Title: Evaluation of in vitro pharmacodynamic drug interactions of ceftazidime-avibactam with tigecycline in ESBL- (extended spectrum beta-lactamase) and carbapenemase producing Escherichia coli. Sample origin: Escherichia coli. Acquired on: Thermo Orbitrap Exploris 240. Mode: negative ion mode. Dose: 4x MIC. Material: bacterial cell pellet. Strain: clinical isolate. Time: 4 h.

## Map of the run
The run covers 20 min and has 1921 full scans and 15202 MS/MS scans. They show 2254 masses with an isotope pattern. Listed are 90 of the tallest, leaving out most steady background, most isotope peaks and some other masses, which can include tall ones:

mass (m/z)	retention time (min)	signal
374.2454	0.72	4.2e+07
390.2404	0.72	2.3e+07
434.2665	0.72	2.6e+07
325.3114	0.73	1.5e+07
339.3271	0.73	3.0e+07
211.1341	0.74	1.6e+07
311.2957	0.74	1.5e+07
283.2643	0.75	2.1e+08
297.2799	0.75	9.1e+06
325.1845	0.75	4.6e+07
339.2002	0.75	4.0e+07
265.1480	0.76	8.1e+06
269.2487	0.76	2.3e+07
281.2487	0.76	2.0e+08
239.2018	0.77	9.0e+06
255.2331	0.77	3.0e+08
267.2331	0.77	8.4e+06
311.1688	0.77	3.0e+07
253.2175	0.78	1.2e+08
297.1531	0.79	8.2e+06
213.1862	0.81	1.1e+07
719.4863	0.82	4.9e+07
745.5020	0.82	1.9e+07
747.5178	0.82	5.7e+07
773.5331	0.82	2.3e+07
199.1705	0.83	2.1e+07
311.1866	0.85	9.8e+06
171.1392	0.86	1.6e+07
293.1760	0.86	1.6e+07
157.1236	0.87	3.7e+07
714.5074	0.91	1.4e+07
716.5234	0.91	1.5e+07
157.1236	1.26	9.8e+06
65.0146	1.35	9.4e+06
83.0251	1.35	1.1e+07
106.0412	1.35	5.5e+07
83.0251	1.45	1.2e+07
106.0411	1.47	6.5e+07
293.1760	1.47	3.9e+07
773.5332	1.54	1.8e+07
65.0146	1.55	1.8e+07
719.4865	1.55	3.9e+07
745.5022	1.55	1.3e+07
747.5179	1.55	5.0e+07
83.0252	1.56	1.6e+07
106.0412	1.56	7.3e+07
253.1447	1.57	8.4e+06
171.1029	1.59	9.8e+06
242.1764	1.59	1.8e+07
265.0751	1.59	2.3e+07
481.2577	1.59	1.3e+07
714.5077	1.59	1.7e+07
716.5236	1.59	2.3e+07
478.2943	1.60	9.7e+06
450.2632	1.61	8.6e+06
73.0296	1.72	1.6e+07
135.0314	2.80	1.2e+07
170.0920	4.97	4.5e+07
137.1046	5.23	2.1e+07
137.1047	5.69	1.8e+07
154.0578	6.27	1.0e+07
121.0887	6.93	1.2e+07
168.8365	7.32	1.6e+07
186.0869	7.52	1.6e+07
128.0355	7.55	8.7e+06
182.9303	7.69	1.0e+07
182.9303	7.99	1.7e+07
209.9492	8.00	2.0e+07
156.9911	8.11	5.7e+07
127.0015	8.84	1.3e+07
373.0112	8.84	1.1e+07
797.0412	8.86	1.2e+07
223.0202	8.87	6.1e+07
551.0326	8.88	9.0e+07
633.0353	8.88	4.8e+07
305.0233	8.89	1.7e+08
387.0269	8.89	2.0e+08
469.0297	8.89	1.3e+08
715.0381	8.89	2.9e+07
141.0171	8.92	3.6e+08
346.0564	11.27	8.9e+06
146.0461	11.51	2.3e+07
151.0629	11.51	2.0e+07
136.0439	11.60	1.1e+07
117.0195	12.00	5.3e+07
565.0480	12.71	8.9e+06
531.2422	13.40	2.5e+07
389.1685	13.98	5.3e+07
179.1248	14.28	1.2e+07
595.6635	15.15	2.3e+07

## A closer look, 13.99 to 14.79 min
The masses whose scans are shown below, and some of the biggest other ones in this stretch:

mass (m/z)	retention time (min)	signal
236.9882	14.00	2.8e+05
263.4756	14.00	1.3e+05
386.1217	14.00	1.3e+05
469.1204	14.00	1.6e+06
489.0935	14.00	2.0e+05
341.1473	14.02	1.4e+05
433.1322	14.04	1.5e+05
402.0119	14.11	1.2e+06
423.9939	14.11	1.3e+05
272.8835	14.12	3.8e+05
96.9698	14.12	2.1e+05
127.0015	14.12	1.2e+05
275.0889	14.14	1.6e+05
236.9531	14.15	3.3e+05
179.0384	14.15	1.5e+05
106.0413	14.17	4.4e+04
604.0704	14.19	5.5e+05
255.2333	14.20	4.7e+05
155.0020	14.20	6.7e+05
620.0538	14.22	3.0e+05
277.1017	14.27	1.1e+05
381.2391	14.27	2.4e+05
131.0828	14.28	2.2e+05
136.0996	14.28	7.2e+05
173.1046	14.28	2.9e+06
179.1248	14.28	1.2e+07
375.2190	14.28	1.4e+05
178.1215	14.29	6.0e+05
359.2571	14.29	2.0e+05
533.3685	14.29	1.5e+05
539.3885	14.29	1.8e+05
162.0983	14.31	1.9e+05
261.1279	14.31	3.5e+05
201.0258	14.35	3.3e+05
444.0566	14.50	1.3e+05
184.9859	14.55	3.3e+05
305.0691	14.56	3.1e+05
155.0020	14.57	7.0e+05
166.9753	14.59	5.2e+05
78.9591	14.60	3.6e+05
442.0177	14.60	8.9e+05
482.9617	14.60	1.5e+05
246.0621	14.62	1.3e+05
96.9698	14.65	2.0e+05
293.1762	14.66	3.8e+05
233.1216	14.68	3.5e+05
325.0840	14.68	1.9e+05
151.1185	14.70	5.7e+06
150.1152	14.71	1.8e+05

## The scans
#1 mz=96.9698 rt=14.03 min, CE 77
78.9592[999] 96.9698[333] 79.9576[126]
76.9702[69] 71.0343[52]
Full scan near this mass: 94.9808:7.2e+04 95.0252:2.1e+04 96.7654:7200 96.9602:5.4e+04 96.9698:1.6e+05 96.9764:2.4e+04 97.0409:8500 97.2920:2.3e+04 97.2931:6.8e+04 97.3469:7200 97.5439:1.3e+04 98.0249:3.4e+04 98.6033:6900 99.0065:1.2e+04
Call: Ion formula probably CH2ClO3-. A better scan would help confirm this. The spectrum may be mixed.
Peaks: 78.9592 CClO2-; 96.9698 CH2ClO3- precursor
Chance of each structure for CH3ClO3 [M-H]-: chloromethanetriol, OC(O)(O)Cl 21%; something else 79%

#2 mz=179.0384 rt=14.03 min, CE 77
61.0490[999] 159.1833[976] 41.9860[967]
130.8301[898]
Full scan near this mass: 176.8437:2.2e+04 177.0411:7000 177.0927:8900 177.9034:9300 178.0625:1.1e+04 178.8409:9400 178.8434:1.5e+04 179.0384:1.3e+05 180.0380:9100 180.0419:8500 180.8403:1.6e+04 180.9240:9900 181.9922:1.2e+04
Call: Ion formula probably C6H11O4S-. A better scan would help confirm this. Some main peaks are unassigned, so the spectrum may be mixed.

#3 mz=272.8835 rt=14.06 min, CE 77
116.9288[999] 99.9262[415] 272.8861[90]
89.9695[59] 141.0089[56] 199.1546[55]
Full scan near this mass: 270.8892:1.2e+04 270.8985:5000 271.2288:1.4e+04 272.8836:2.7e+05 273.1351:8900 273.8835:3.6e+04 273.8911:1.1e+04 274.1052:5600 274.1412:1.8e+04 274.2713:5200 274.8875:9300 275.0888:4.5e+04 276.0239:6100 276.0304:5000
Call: Likely inorganic or metal-containing ion.

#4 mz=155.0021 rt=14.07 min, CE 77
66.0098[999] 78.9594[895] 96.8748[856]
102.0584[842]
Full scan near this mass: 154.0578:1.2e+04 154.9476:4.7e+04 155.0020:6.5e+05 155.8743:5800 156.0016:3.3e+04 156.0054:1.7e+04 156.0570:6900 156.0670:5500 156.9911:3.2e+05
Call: Ion formula probably C3H7O5S-. A better scan would help confirm this.

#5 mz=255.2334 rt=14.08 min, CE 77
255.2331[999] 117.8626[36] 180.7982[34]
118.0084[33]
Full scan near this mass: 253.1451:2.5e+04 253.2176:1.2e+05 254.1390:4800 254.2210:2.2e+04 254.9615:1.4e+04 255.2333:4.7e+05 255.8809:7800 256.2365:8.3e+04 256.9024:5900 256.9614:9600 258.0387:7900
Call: Ion formula C16H31O2-; adduct and structure open.

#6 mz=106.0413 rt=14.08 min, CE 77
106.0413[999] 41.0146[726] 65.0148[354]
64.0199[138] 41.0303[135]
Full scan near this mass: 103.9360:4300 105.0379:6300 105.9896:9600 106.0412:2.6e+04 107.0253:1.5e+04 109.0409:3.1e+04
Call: Ion C5H4N3-, likely [M-H]- of C5H5N3; structure open.
Peaks: 64.0199 C4H2N-; 65.0148 C3HN2-; 106.0413 C5H4N3- precursor
Chance of each structure for C5H5N3 [M-H]-: 5-ethynyl-1H-imidazol-2-amine, C#Cc1cnc(N)[nH]1 10%; CC(CC#N)=NC#N (in silico) 4%; something else 86%

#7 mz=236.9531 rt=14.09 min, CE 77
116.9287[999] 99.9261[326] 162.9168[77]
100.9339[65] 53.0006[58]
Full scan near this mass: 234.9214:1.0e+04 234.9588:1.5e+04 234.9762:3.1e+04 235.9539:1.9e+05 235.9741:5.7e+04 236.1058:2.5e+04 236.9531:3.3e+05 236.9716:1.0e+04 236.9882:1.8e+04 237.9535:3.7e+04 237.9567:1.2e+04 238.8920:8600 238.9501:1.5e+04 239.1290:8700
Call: Likely inorganic or metal-containing ion. A better scan would help confirm this.

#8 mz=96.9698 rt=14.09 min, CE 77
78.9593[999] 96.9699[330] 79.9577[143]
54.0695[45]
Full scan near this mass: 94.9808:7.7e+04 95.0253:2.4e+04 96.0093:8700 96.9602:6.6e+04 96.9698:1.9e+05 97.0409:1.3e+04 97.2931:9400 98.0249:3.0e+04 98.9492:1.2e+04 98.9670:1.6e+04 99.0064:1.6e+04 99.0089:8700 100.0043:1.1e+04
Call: Ion formula probably CH2ClO3-. A better scan would help confirm this.
Peaks: 78.9593 CClO2-; 96.9699 CH2ClO3- precursor
Chance of each structure for CH3ClO3 [M-H]-: chloromethanetriol, OC(O)(O)Cl 22%; something else 78%

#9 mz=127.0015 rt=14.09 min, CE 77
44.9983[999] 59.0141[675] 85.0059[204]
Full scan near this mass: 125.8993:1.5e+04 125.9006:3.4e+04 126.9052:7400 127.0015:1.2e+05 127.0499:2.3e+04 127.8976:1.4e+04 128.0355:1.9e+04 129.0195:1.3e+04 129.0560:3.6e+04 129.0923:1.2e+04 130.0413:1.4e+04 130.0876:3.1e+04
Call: Probably not a sample metabolite as such: salt cluster ion, C3H4O4Na-. A better scan would help confirm this.

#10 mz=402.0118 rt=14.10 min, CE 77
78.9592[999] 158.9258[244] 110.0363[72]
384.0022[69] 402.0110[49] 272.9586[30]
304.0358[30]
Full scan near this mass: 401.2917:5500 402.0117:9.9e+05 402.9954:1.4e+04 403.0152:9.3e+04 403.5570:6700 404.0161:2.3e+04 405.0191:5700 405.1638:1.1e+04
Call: [M-H]-, C9H15N3O11P2, N=c1ccn(C2OC(COP(=O)(O)OP(=O)(O)O)C(O)C2O)c(O)n1, Cytidine 5'-diphosphate [level 2]. Compound class: Nucleosides, nucleotides, and analogues / Pyrimidine nucleotides.
Peaks: 78.9592 O3P- metaphosphate; 110.0363 C4H4N3O- (*n1ccc(=N)nc1O); 402.0110 C9H14N3O11P2- precursor

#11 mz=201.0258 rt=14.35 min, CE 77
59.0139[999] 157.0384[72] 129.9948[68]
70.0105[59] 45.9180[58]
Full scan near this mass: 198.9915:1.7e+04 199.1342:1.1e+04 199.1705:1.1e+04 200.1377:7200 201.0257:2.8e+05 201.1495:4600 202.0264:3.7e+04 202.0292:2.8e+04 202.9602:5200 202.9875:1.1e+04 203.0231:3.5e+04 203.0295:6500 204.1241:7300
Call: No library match. Ranked ion formulas (unconfirmed): C5H13O4S2- 0.10.

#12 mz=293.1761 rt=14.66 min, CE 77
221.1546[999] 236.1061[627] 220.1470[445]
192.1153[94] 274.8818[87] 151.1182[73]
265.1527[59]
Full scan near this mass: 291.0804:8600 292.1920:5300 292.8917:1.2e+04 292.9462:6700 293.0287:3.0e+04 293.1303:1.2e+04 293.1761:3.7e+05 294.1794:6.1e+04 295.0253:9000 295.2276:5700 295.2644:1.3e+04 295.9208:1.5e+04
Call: C17H25O4- fits the precursor's mass; [M+CH3COO]- of C15H22O2. Structure not assigned.
Peaks: 220.1470 C14H20O2-•; 221.1546 C14H21O2-; 236.1061 C13H16O4-•

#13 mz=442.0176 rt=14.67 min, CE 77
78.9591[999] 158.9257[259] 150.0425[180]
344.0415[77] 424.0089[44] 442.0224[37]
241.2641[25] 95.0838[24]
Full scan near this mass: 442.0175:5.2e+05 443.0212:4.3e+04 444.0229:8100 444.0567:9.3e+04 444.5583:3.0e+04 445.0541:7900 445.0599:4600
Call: [M-H]- of Guanosine diphosphate (C10H15N5O11P2); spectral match. P(=O)(O)(O)OP(=O)(O)OCC1OC(n2cnc3c(=O)nc(N)[nH]c32)C(O)C1O. Class: Purine nucleotides.
Peaks: 78.9591 O3P- metaphosphate; 150.0425 C5H4N5O- (*n1cnc2c(=O)nc(N)[nH]c21); 344.0415 C10H11N5O7P- (*P(=O)(O)OCC1OC(n2cnc3c(=O)nc(N)[nH]c32)C(O)C1O); 442.0224 C10H14N5O11P2- precursor

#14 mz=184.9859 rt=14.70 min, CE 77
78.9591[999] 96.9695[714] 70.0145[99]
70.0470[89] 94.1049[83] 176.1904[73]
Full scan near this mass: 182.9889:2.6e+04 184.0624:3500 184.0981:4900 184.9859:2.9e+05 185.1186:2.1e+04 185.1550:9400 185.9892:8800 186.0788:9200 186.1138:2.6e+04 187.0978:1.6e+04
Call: Ion C3H6O7P-, likely [M-H]- of C3H7O7P; structure open.
Peaks: 78.9591 O3P-; 96.9695 H2O4P-
Chance of each structure for C3H7O7P [M-H]-: 3-phosphoglyceric acid, O=C(O)C(O)COP(=O)(O)O 11%; 2-phosphoglyceric acid, O=C(O)C(CO)OP(=O)(O)O 11%; something else 78%

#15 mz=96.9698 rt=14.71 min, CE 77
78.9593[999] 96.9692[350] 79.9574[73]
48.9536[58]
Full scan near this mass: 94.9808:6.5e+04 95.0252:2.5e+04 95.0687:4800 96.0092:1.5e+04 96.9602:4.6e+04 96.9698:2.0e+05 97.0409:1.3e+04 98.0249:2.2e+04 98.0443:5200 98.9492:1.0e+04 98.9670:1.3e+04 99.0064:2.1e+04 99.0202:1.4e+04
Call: Ion formula H2O4P-; adduct and structure open. May be an in-source fragment.
Peaks: 78.9593 O3P-; 96.9692 H2O4P- precursor

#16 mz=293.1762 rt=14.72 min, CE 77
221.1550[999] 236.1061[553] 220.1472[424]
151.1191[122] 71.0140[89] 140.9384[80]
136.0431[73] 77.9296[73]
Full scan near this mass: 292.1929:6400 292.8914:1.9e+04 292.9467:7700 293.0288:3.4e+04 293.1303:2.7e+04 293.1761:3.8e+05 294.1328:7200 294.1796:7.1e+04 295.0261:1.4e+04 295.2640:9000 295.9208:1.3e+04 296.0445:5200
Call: Ion formula C17H25O4-; adduct and structure open.
Peaks: 71.0140 C3H3O2-; 220.1472 C14H20O2-•; 221.1550 C14H21O2-; 236.1061 C13H16O4-•

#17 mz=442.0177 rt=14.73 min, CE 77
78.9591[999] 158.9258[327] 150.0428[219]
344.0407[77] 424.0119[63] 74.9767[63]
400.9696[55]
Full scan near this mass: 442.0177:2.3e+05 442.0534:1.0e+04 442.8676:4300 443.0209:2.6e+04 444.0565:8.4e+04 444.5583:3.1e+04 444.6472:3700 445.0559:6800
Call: Level 2: Guanosine diphosphate | C10H15N5O11P2 | [M-H]- | c1nc2c(=O)nc(N)[nH]c2n1C1OC(COP(=O)(O)OP(=O)(O)O)C(O)C1O. Belongs to Nucleosides, nucleotides, and analogues / Purine nucleotides.
Peaks: 78.9591 O3P- metaphosphate; 150.0428 C5H4N5O- (*n1cnc2c(=O)nc(N)[nH]c21); 344.0407 C10H11N5O7P- (*P(=O)(O)OCC1OC(n2cnc3c(=O)nc(N)[nH]c32)C(O)C1O)

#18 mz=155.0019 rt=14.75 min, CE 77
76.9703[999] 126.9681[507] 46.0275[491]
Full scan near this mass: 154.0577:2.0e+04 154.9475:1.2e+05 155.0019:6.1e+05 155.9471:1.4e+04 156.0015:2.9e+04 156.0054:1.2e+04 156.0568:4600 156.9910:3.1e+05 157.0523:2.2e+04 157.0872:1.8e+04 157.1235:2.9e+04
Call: Ion formula probably C3H7O5S-. A better scan would help confirm this.
Peaks: 76.9703 CHO2S-
Chance of each structure for C3H8O5S [M-H]-: methyl 2,2-dihydroxyethanesulfonate, COS(=O)(=O)CC(O)O 11%; something else 89%

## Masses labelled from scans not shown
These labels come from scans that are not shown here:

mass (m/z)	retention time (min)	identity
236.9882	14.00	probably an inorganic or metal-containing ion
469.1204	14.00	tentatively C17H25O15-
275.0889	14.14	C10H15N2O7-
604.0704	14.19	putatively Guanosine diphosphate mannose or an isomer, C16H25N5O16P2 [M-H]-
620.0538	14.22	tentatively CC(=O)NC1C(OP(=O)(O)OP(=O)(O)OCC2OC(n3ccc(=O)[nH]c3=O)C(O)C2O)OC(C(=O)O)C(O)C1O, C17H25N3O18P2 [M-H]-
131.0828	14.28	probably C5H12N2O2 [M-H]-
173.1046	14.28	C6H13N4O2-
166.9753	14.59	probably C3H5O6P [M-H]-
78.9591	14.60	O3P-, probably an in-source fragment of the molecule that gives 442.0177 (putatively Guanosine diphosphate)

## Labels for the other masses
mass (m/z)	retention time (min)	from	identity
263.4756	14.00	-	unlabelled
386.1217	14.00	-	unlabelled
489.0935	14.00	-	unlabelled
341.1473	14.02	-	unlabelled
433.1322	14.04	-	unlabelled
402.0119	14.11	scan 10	putatively Cytidine 5'-diphosphate, C9H15N3O11P2 [M-H]-
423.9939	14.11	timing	probably [M+Na-2H]- of the molecule that gives 402.0119 (putatively Cytidine 5'-diphosphate)
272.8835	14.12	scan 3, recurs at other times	probably an inorganic or metal-containing ion (perhaps background, or a peak's tail)
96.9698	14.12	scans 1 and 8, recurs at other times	tentatively CH2ClO3- (the spectrum may be mixed) (perhaps background, or a peak's tail)
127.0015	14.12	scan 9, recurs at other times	probably a salt cluster ion (perhaps background, or a peak's tail)
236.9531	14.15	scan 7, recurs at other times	probably an inorganic or metal-containing ion (perhaps background, or a peak's tail)
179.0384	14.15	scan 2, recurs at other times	tentatively C6H11O4S- (the spectrum may be mixed) (perhaps background, or a peak's tail)
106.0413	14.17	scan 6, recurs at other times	probably C5H5N3 [M-H]- (perhaps background, or a peak's tail)
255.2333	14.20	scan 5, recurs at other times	probably C16H31O2- (perhaps background, or a peak's tail)
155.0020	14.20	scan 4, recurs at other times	tentatively C3H7O5S- (perhaps background, or a peak's tail)
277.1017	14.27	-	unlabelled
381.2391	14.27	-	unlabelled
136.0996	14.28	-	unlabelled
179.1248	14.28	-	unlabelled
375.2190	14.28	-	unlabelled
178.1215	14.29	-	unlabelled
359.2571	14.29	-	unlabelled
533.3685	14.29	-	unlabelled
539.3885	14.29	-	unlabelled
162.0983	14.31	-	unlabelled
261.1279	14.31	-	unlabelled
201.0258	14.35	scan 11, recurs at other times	unlabelled (perhaps background, or a peak's tail)
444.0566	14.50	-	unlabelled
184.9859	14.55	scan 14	probably C3H7O7P [M-H]-
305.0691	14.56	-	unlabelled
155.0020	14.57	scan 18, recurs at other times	tentatively C3H7O5S- (perhaps background, or a peak's tail)
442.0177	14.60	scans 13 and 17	putatively Guanosine diphosphate, C10H15N5O11P2 [M-H]-
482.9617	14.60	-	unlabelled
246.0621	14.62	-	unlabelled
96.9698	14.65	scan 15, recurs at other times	probably H2O4P- (perhaps background, or a peak's tail)
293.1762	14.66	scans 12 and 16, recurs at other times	probably C15H22O2 [M+CH3COO]- (perhaps background, or a peak's tail)
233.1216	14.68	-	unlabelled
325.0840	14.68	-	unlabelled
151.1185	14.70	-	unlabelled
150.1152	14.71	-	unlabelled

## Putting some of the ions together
- At 14.11 min, 2 masses probably come from one molecule, putatively Cytidine 5'-diphosphate (C9H15N3O11P2): 402.0119 [M-H]- and 423.9939 [M+Na-2H]-.
- At 14.60 min, 2 masses probably come from one molecule, putatively Guanosine diphosphate (C10H15N5O11P2): 442.0177 [M-H]- and 78.9591 fragment.